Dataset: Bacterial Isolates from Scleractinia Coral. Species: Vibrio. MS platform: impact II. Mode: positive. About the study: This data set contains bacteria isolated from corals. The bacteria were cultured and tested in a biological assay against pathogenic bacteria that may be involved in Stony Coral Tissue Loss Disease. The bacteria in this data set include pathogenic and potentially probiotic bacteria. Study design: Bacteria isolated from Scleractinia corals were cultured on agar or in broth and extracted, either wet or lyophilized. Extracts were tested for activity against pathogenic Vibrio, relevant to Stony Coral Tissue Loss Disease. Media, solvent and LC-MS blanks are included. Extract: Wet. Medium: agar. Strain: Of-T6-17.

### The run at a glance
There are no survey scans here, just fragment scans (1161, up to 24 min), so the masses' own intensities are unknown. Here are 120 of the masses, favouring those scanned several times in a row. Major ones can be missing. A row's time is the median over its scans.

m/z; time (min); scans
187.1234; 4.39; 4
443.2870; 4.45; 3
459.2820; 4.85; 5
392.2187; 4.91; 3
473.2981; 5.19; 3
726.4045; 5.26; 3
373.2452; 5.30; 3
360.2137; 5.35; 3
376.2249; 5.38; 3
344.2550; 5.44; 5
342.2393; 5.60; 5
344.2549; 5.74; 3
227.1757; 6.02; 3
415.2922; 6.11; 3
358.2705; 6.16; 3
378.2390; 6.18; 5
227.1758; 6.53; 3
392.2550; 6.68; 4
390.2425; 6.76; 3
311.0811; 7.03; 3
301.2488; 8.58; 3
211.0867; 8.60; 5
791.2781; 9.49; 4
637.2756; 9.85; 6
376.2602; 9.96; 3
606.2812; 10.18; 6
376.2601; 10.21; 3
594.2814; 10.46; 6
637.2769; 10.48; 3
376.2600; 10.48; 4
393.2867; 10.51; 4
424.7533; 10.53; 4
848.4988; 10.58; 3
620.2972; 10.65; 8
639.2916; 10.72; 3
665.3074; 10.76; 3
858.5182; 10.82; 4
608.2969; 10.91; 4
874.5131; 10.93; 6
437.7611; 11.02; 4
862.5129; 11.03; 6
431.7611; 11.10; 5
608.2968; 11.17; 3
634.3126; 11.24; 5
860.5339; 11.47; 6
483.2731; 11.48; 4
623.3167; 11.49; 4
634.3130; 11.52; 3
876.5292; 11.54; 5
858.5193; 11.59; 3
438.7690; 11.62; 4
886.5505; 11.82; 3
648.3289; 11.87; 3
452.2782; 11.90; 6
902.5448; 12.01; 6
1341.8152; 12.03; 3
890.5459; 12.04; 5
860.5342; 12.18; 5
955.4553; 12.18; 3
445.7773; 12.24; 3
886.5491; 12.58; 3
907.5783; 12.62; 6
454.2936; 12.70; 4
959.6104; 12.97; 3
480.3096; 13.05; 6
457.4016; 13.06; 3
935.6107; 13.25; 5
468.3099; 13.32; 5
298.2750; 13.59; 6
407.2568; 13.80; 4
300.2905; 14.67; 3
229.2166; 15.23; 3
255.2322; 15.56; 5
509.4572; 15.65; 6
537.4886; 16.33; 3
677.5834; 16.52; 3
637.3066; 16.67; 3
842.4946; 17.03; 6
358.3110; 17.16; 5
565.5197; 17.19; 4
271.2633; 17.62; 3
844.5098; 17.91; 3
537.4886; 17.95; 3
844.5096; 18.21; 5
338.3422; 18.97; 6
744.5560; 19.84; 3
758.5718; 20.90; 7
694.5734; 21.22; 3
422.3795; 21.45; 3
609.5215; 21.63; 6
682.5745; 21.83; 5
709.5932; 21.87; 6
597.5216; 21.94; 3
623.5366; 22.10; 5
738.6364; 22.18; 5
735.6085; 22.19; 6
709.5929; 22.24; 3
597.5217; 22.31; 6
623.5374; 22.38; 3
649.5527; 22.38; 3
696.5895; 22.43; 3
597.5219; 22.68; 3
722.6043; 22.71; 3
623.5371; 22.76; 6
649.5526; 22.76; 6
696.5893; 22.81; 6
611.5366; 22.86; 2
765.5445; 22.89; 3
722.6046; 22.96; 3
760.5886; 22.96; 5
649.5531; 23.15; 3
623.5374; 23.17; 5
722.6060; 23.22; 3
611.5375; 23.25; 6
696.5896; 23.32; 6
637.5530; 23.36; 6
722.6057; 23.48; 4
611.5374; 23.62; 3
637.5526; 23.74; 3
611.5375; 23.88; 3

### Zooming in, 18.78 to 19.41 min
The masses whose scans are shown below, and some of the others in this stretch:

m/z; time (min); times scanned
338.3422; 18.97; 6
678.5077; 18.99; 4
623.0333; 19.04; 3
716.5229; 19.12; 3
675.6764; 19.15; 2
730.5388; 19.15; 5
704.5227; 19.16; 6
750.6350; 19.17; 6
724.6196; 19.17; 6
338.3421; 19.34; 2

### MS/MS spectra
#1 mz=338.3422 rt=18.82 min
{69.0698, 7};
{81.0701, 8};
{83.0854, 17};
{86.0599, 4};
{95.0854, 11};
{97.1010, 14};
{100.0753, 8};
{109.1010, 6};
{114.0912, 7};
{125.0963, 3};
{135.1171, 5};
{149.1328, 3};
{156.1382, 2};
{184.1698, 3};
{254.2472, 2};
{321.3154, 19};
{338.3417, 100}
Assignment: C22H43NO, [M+H]+: FA 22:1 amide or an isomer (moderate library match). The chain is known only by its carbons and double bonds. Belongs to fatty acid amide.
Annotated peaks:
  338.3417 precursor
  321.3154 C22H41O+ (loss of NH3)
  149.1328 C11H17+
  135.1171 C10H15+
  114.0912 C6H12NO+
  109.1010 C8H13+
  100.0753 C5H10NO+
  97.1010 C7H13+
  95.0854 C7H11+
  83.0854 C6H11+
  81.0701 C6H9+
  69.0698 C5H9+

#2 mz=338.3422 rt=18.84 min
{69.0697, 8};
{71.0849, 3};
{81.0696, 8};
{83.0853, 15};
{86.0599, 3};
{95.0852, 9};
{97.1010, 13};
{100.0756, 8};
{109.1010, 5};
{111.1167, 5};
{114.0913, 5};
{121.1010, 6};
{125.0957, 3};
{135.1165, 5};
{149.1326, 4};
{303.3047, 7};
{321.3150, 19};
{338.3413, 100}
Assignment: Level 3: C22H43NO | [M+H]+ | FA 22:1 amide or isomer.
Annotated peaks:
  338.3413 precursor
  321.3150 C22H41O+ (loss of NH3)
  303.3047 C22H39+ (loss of H2O + NH3)
  149.1326 C11H17+
  135.1165 C10H15+
  125.0957 C8H13O+
  121.1010 C9H13+
  114.0913 C6H12NO+
  111.1167 C8H15+
  109.1010 C8H13+
  100.0756 C5H10NO+
  97.1010 C7H13+
  95.0852 C7H11+
  86.0599 C4H8NO+
  83.0853 C6H11+
  81.0696 C6H9+
  71.0849 C5H11+
  69.0697 C5H9+

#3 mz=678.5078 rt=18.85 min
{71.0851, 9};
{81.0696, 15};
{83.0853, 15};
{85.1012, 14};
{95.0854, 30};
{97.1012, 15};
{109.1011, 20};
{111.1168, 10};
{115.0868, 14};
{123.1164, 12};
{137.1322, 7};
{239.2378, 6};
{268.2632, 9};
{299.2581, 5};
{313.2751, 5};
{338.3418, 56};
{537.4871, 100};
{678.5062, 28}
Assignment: PE 31:0, C36H72NO8P, [M+H]+; phosphatidylethanolamine by its class-specific fragments.
Annotated peaks:
  678.5062 precursor
  537.4871 C34H65O4+
  338.3418 C22H44NO+
  299.2581 C18H35O3+
  268.2632 C17H34NO+
  137.1322 C10H17+
  123.1164 C9H15+
  111.1168 C8H15+
  109.1011 C8H13+
  97.1012 C7H13+
  95.0854 C7H11+
  85.1012 C6H13+
  83.0853 C6H11+
  81.0696 C6H9+
  71.0851 C5H11+

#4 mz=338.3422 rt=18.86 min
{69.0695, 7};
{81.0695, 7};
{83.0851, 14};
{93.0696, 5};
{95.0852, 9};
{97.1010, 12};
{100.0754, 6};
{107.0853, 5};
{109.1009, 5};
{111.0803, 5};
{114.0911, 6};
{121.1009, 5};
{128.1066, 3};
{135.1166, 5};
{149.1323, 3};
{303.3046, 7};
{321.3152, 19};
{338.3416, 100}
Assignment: The ion is C22H44NO+.
Annotated peaks:
  338.3416 precursor
  321.3152 C22H41O+ (loss of NH3)
  303.3046 C22H39+ (loss of H2O + NH3)
  149.1323 C11H17+
  135.1166 C10H15+
  128.1066 C7H14NO+
  121.1009 C9H13+
  114.0911 C6H12NO+
  111.0803 C7H11O+
  109.1009 C8H13+
  107.0853 C8H11+
  100.0754 C5H10NO+
  97.1010 C7H13+
  95.0852 C7H11+
  93.0696 C7H9+
  83.0851 C6H11+
  81.0695 C6H9+
  69.0695 C5H9+

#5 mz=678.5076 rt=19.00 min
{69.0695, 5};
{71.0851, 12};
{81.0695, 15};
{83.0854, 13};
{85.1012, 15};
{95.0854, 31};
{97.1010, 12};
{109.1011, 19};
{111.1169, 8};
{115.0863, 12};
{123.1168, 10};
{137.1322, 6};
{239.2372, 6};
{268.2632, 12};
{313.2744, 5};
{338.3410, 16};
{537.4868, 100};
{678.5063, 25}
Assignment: Fragments are those of a phosphatidylethanolamine. Mass fits PE 31:0, C36H72NO8P, as [M+H]+.
Annotated peaks:
  678.5063 precursor
  537.4868 C34H65O4+
  338.3410 C22H44NO+
  313.2744 C19H37O3+
  268.2632 C17H34NO+
  239.2372 C16H31O+
  137.1322 C10H17+
  123.1168 C9H15+
  111.1169 C8H15+
  109.1011 C8H13+
  97.1010 C7H13+
  95.0854 C7H11+
  85.1012 C6H13+
  83.0854 C6H11+
  81.0695 C6H9+
  71.0851 C5H11+
  69.0695 C5H9+

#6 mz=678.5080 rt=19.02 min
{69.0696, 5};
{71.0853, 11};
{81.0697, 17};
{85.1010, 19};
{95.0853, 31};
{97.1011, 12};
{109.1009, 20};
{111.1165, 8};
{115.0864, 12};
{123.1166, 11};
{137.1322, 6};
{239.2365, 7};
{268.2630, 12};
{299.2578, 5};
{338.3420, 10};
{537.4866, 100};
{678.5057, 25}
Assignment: Fragments are those of a phosphatidylethanolamine. Mass fits PE 31:0, C36H72NO8P, as [M+H]+.
Annotated peaks:
  678.5057 precursor
  537.4866 C34H65O4+
  338.3420 C22H44NO+
  299.2578 C18H35O3+
  268.2630 C17H34NO+
  239.2365 C16H31O+
  137.1322 C10H17+
  123.1166 C9H15+
  111.1165 C8H15+
  109.1009 C8H13+
  97.1011 C7H13+
  95.0853 C7H11+
  85.1010 C6H13+
  81.0697 C6H9+
  71.0853 C5H11+
  69.0696 C5H9+

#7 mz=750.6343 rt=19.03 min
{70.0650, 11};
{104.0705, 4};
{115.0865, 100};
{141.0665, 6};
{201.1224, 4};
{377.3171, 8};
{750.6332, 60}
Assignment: Fragments with one fitting formula: 115.0865 C5H11N2O+, 70.0650 C4H8N+. No formula scored well. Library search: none.

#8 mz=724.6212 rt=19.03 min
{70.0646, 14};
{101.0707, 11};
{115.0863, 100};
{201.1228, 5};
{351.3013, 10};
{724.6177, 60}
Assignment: Fragments with one fitting formula: 115.0863 C5H11N2O+, 101.0707 C4H9N2O+, 70.0646 C4H8N+. Candidate ion formulas, none certain: C42H82N3O6+ 0.23. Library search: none.

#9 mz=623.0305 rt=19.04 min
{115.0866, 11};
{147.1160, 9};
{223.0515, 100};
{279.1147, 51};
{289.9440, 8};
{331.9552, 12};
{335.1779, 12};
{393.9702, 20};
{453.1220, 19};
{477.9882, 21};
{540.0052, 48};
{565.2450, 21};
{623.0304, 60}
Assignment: Fragments with one fitting formula: 147.1160 C11H15+, 115.0866 C5H11N2O+. No formula scored well. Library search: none.

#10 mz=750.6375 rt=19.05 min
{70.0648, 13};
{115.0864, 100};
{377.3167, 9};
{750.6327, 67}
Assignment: Fragments with one fitting formula: 115.0864 C5H11N2O+, 70.0648 C4H8N+. No formula scored well. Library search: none.

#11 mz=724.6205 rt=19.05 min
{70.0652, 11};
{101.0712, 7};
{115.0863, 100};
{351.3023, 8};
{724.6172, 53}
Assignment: Fragments with one fitting formula: 115.0863 C5H11N2O+, 101.0712 C4H9N2O+, 70.0652 C4H8N+. No formula scored well. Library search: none.

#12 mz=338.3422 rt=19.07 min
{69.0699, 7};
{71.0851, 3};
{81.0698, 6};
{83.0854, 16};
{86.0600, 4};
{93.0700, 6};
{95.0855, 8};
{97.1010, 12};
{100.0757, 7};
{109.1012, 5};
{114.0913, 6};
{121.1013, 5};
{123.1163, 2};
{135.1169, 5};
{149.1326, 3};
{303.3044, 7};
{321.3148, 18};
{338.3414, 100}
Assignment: The ion is C22H44NO+. Class: Fatty Acyls. Possibly formed in the source.
Annotated peaks:
  338.3414 precursor
  321.3148 C22H41O+ (loss of NH3)
  303.3044 C22H39+ (loss of H2O + NH3)
  149.1326 C11H17+
  135.1169 C10H15+
  123.1163 C9H15+
  121.1013 C9H13+
  114.0913 C6H12NO+
  109.1012 C8H13+
  100.0757 C5H10NO+
  97.1010 C7H13+
  95.0855 C7H11+
  93.0700 C7H9+
  86.0600 C4H8NO+
  83.0854 C6H11+
  81.0698 C6H9+
  71.0851 C5H11+
  69.0699 C5H9+

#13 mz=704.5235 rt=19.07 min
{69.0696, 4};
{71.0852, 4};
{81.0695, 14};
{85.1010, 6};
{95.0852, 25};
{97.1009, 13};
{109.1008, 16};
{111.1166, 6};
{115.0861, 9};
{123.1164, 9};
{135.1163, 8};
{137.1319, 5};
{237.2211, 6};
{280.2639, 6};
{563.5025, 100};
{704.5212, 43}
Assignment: phosphatidylethanolamine; PE 33:1; C38H74NO8P; [M+H]+.
Annotated peaks:
  704.5212 precursor
  563.5025 C36H67O4+
  280.2639 C18H34NO+
  237.2211 C16H29O+
  137.1319 C10H17+
  135.1163 C10H15+
  123.1164 C9H15+
  111.1166 C8H15+
  109.1008 C8H13+
  97.1009 C7H13+
  95.0852 C7H11+
  85.1010 C6H13+
  81.0695 C6H9+
  71.0852 C5H11+
  69.0696 C5H9+

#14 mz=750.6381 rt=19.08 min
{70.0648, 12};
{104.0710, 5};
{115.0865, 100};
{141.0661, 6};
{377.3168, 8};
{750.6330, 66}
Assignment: Fragments with one fitting formula: 141.0661 C6H9N2O2+, 115.0865 C5H11N2O+, 104.0710 C4H10NO2+, 70.0648 C4H8N+. No formula scored well. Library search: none.

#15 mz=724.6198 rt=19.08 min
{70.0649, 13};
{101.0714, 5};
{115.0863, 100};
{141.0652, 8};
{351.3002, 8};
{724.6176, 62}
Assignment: Fragments with one fitting formula: 141.0652 C6H9N2O2+, 115.0863 C5H11N2O+, 101.0714 C4H9N2O+, 70.0649 C4H8N+. Candidate ion formulas, none certain: C42H82N3O6+ 0.19. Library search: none.

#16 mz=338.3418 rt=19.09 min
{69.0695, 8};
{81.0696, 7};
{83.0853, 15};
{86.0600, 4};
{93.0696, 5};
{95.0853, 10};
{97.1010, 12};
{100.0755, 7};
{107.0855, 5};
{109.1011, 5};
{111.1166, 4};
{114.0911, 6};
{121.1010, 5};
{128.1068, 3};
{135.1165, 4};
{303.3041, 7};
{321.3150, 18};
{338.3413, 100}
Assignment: The ion is C22H44NO+. Class: Fatty Acyls. Possibly formed in the source.
Annotated peaks:
  338.3413 precursor
  321.3150 C22H41O+ (loss of NH3)
  303.3041 C22H39+ (loss of H2O + NH3)
  135.1165 C10H15+
  128.1068 C7H14NO+
  121.1010 C9H13+
  114.0911 C6H12NO+
  111.1166 C8H15+
  109.1011 C8H13+
  107.0855 C8H11+
  100.0755 C5H10NO+
  97.1010 C7H13+
  95.0853 C7H11+
  93.0696 C7H9+
  86.0600 C4H8NO+
  83.0853 C6H11+
  81.0696 C6H9+
  69.0695 C5H9+

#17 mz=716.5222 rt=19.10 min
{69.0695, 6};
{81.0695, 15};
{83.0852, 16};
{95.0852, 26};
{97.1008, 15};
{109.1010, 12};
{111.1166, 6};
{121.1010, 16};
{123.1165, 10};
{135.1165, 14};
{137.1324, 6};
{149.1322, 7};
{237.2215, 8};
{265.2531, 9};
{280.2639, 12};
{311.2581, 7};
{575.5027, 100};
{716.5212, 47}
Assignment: Level 3: PE 34:2 | C39H74NO8P | [M+H]+.
Annotated peaks:
  716.5212 precursor
  575.5027 C37H67O4+
  311.2581 C19H35O3+
  280.2639 C18H34NO+
  265.2531 C18H33O+
  237.2215 C16H29O+
  149.1322 C11H17+
  137.1324 C10H17+
  135.1165 C10H15+
  123.1165 C9H15+
  121.1010 C9H13+
  111.1166 C8H15+
  109.1010 C8H13+
  97.1008 C7H13+
  95.0852 C7H11+
  83.0852 C6H11+
  81.0695 C6H9+
  69.0695 C5H9+

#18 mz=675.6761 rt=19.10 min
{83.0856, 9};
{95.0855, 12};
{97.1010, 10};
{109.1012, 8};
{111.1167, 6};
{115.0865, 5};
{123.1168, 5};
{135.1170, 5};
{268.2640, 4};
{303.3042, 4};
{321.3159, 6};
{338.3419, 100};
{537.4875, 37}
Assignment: The ion is C44H87N2O2+. Class: Fatty Acyls.
Annotated peaks:
  338.3419 C22H44NO+
  321.3159 C22H41O+
  303.3042 C22H39+
  268.2640 C17H34NO+
  135.1170 C10H15+
  123.1168 C9H15+
  115.0865 C5H11N2O+
  111.1167 C8H15+
  109.1012 C8H13+
  97.1010 C7H13+
  95.0855 C7H11+
  83.0856 C6H11+

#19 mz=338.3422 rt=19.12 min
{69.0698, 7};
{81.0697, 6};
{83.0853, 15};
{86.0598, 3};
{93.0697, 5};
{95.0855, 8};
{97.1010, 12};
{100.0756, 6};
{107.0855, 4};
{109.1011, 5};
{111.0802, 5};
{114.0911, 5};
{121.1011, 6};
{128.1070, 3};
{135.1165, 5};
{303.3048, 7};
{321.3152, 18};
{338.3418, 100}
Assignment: The ion is C22H44NO+. Class: Fatty Acyls. Possibly formed in the source.
Annotated peaks:
  338.3418 precursor
  321.3152 C22H41O+ (loss of NH3)
  303.3048 C22H39+ (loss of H2O + NH3)
  135.1165 C10H15+
  128.1070 C7H14NO+
  121.1011 C9H13+
  114.0911 C6H12NO+
  111.0802 C7H11O+
  109.1011 C8H13+
  107.0855 C8H11+
  100.0756 C5H10NO+
  97.1010 C7H13+
  95.0855 C7H11+
  93.0697 C7H9+
  86.0598 C4H8NO+
  83.0853 C6H11+
  81.0697 C6H9+
  69.0698 C5H9+

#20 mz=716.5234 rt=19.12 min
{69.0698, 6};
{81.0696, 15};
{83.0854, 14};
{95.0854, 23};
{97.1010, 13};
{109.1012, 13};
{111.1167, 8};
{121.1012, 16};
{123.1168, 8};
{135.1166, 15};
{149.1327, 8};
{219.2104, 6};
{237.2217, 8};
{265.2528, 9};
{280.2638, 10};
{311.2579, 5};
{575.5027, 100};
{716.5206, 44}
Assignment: Level 3: PE 34:2 | C39H74NO8P | [M+H]+.
Annotated peaks:
  716.5206 precursor
  575.5027 C37H67O4+
  311.2579 C19H35O3+
  280.2638 C18H34NO+
  265.2528 C18H33O+
  237.2217 C16H29O+
  219.2104 C16H27+
  149.1327 C11H17+
  135.1166 C10H15+
  123.1168 C9H15+
  121.1012 C9H13+
  111.1167 C8H15+
  109.1012 C8H13+
  97.1010 C7H13+
  95.0854 C7H11+
  83.0854 C6H11+
  81.0696 C6H9+
  69.0698 C5H9+

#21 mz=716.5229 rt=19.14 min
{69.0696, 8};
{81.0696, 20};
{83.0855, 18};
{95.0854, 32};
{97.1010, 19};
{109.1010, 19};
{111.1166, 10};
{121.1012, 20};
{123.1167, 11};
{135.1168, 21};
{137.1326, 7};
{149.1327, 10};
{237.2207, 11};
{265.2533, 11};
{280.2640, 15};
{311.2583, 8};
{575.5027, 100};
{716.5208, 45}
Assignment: Lipid: PE 34:2 (C39H74NO8P, [M+H]+).
Annotated peaks:
  716.5208 precursor
  575.5027 C37H67O4+
  311.2583 C19H35O3+
  280.2640 C18H34NO+
  265.2533 C18H33O+
  237.2207 C16H29O+
  149.1327 C11H17+
  137.1326 C10H17+
  135.1168 C10H15+
  123.1167 C9H15+
  121.1012 C9H13+
  111.1166 C8H15+
  109.1010 C8H13+
  97.1010 C7H13+
  95.0854 C7H11+
  83.0855 C6H11+
  81.0696 C6H9+
  69.0696 C5H9+

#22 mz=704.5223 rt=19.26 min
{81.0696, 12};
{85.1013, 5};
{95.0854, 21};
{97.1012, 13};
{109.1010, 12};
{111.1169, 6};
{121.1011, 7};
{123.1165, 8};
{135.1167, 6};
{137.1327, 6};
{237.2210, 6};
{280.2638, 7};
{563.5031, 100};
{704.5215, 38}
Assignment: Level 3: PE 33:1 | C38H74NO8P | [M+H]+. Sum composition; the individual chains are not resolved.
Annotated peaks:
  704.5215 precursor
  563.5031 C36H67O4+
  280.2638 C18H34NO+
  237.2210 C16H29O+
  137.1327 C10H17+
  135.1167 C10H15+
  123.1165 C9H15+
  121.1011 C9H13+
  111.1169 C8H15+
  109.1010 C8H13+
  97.1012 C7H13+
  95.0854 C7H11+
  85.1013 C6H13+
  81.0696 C6H9+

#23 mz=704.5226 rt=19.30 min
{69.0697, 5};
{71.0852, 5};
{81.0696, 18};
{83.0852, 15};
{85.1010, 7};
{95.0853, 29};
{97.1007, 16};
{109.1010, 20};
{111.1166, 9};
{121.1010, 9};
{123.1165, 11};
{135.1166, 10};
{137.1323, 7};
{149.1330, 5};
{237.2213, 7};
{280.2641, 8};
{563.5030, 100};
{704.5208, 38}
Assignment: Lipid: PE 33:1 (C38H74NO8P, [M+H]+).
Annotated peaks:
  704.5208 precursor
  563.5030 C36H67O4+
  280.2641 C18H34NO+
  237.2213 C16H29O+
  149.1330 C11H17+
  137.1323 C10H17+
  135.1166 C10H15+
  123.1165 C9H15+
  121.1010 C9H13+
  111.1166 C8H15+
  109.1010 C8H13+
  97.1007 C7H13+
  95.0853 C7H11+
  85.1010 C6H13+
  83.0852 C6H11+
  81.0696 C6H9+
  71.0852 C5H11+
  69.0697 C5H9+

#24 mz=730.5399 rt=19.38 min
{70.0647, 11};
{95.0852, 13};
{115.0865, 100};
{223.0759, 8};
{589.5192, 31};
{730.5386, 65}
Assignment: phosphatidylethanolamine; PE 35:2; C40H76NO8P; [M+H]+.
Annotated peaks:
  730.5386 precursor
  589.5192 C38H69O4+
  223.0759 C15H11O2+
  95.0852 C7H11+
  70.0647 C4H8N+

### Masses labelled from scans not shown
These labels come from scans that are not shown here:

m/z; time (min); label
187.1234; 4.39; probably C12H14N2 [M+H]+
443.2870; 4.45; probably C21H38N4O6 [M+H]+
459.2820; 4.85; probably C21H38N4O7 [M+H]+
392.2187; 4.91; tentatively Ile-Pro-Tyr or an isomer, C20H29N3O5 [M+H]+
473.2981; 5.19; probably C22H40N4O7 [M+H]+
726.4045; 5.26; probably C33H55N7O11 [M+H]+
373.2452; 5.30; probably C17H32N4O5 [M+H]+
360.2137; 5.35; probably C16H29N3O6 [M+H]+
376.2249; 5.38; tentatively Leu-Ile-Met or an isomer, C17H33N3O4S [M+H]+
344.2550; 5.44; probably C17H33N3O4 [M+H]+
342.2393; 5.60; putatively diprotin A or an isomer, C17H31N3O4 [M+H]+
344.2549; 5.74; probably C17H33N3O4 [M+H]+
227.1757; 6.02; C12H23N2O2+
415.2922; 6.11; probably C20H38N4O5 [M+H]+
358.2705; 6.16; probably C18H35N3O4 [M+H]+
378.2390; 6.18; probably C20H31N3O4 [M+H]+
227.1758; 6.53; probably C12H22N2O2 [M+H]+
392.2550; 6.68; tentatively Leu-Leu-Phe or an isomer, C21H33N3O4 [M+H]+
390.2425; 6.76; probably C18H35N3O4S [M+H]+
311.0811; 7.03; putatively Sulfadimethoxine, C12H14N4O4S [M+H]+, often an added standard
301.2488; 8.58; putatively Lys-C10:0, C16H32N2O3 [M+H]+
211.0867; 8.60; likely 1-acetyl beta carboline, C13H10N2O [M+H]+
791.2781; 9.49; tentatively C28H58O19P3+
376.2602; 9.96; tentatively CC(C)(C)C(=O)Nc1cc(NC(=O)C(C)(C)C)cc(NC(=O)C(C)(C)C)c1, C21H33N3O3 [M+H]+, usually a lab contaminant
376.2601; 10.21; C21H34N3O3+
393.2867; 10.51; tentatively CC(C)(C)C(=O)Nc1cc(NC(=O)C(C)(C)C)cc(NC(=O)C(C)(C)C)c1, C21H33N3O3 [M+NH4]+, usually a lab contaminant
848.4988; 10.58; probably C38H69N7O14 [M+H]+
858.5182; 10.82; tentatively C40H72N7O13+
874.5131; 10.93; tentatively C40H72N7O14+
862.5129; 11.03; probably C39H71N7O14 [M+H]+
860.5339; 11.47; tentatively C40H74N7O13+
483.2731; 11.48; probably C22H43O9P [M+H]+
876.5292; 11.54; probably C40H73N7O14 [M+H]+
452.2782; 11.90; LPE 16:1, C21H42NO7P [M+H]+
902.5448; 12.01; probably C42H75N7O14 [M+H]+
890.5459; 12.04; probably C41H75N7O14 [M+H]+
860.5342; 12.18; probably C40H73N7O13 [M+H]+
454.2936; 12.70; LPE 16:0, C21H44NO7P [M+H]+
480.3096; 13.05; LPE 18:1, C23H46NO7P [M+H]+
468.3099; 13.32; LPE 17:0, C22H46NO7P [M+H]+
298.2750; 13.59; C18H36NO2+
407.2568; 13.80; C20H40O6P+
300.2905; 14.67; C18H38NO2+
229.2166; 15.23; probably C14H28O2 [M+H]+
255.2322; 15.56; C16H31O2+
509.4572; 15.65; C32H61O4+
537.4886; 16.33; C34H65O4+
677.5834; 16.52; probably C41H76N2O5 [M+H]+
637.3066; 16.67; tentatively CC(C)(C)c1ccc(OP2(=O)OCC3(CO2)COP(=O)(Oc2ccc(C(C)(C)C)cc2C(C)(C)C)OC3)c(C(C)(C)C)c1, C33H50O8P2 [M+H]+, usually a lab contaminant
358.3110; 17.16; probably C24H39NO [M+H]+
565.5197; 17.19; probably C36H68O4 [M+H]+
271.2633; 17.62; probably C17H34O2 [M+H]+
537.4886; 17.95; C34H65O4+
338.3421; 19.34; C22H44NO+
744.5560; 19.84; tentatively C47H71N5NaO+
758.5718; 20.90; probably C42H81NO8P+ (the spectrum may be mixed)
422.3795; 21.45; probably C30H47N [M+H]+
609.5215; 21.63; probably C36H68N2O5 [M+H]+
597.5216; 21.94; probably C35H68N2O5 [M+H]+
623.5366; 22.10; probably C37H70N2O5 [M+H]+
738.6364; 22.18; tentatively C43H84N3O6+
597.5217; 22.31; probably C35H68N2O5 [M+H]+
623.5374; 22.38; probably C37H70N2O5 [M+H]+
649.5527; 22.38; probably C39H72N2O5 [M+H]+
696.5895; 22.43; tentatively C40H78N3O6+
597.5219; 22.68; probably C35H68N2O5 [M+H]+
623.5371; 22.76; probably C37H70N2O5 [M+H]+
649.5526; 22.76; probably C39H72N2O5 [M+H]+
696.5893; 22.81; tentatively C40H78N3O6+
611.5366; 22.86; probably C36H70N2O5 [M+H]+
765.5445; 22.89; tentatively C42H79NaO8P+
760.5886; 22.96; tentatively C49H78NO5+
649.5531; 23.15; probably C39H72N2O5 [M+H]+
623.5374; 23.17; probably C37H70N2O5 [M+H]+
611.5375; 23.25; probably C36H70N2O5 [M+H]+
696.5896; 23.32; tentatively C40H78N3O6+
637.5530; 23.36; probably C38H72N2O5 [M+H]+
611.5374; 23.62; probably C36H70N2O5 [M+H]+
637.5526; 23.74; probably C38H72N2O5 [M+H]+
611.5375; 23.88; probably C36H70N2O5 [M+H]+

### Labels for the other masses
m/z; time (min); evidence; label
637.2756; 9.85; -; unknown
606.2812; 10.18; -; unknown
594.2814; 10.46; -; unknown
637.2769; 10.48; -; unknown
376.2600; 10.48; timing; probably [M+H]+ of the molecule that gives 393.2867 (C21H33N3O3), usually a lab contaminant
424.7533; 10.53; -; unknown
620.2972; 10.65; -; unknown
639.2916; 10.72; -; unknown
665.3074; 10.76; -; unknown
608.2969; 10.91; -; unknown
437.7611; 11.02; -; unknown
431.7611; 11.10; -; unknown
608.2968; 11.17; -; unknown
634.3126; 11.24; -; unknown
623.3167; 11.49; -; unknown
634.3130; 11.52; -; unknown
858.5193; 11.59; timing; probably [M+H-H2O]+ of the molecule that gives 876.5292 (C40H73N7O14)
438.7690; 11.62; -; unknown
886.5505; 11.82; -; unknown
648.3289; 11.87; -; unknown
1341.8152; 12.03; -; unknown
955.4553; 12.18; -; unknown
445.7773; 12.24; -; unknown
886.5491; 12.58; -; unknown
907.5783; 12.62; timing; probably [2M+H]+ of the molecule that gives 454.2936 (LPE 16:0)
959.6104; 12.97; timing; probably [2M+H]+ of the molecule that gives 480.3096 (LPE 18:1)
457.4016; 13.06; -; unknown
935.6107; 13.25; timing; probably [2M+H]+ of the molecule that gives 468.3099 (LPE 17:0)
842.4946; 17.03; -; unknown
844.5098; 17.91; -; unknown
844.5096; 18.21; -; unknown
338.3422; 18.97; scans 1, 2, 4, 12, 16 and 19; tentatively FA 22:1 amide or an isomer, C22H43NO [M+H]+, usually a lab contaminant
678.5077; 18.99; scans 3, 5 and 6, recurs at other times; PE 31:0, C36H72NO8P [M+H]+ (perhaps background, or a peak's tail)
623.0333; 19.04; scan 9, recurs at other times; unknown (perhaps background, or a peak's tail)
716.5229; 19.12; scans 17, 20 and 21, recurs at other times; PE 34:2, C39H74NO8P [M+H]+ (perhaps background, or a peak's tail)
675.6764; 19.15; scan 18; C44H87N2O2+
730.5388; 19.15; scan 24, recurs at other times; PE 35:2, C40H76NO8P [M+H]+ (perhaps background, or a peak's tail)
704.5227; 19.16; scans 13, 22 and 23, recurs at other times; PE 33:1, C38H74NO8P [M+H]+ (perhaps background, or a peak's tail)
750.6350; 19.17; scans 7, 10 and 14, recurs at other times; unknown (perhaps background, or a peak's tail)
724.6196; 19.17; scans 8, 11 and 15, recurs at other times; unknown (perhaps background, or a peak's tail)
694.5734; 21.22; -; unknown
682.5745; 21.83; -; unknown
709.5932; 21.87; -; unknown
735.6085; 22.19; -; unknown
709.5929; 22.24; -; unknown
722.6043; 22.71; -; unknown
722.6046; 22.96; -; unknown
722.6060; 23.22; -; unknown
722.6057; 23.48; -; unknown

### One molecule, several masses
- At 10.51 min, 2 masses probably come from one molecule, tentatively CC(C)(C)C(=O)Nc1cc(NC(=O)C(C)(C)C)cc(NC(=O)C(C)(C)C)c1 (C21H33N3O3), usually a lab contaminant: 393.2867 [M+NH4]+ and 376.2600 [M+H]+.
- At 11.54 min, 2 masses probably come from one molecule, C40H73N7O14: 876.5292 [M+H]+ and 858.5193 [M+H-H2O]+.
- At 12.70 min, 2 masses probably come from one molecule, LPE 16:0 (C21H44NO7P): 454.2936 [M+H]+ and 907.5783 [2M+H]+.
- At 13.05 min, 2 masses probably come from one molecule, LPE 18:1 (C23H46NO7P): 480.3096 [M+H]+ and 959.6104 [2M+H]+.
- At 13.32 min, 2 masses probably come from one molecule, LPE 17:0 (C22H46NO7P): 468.3099 [M+H]+ and 935.6107 [2M+H]+.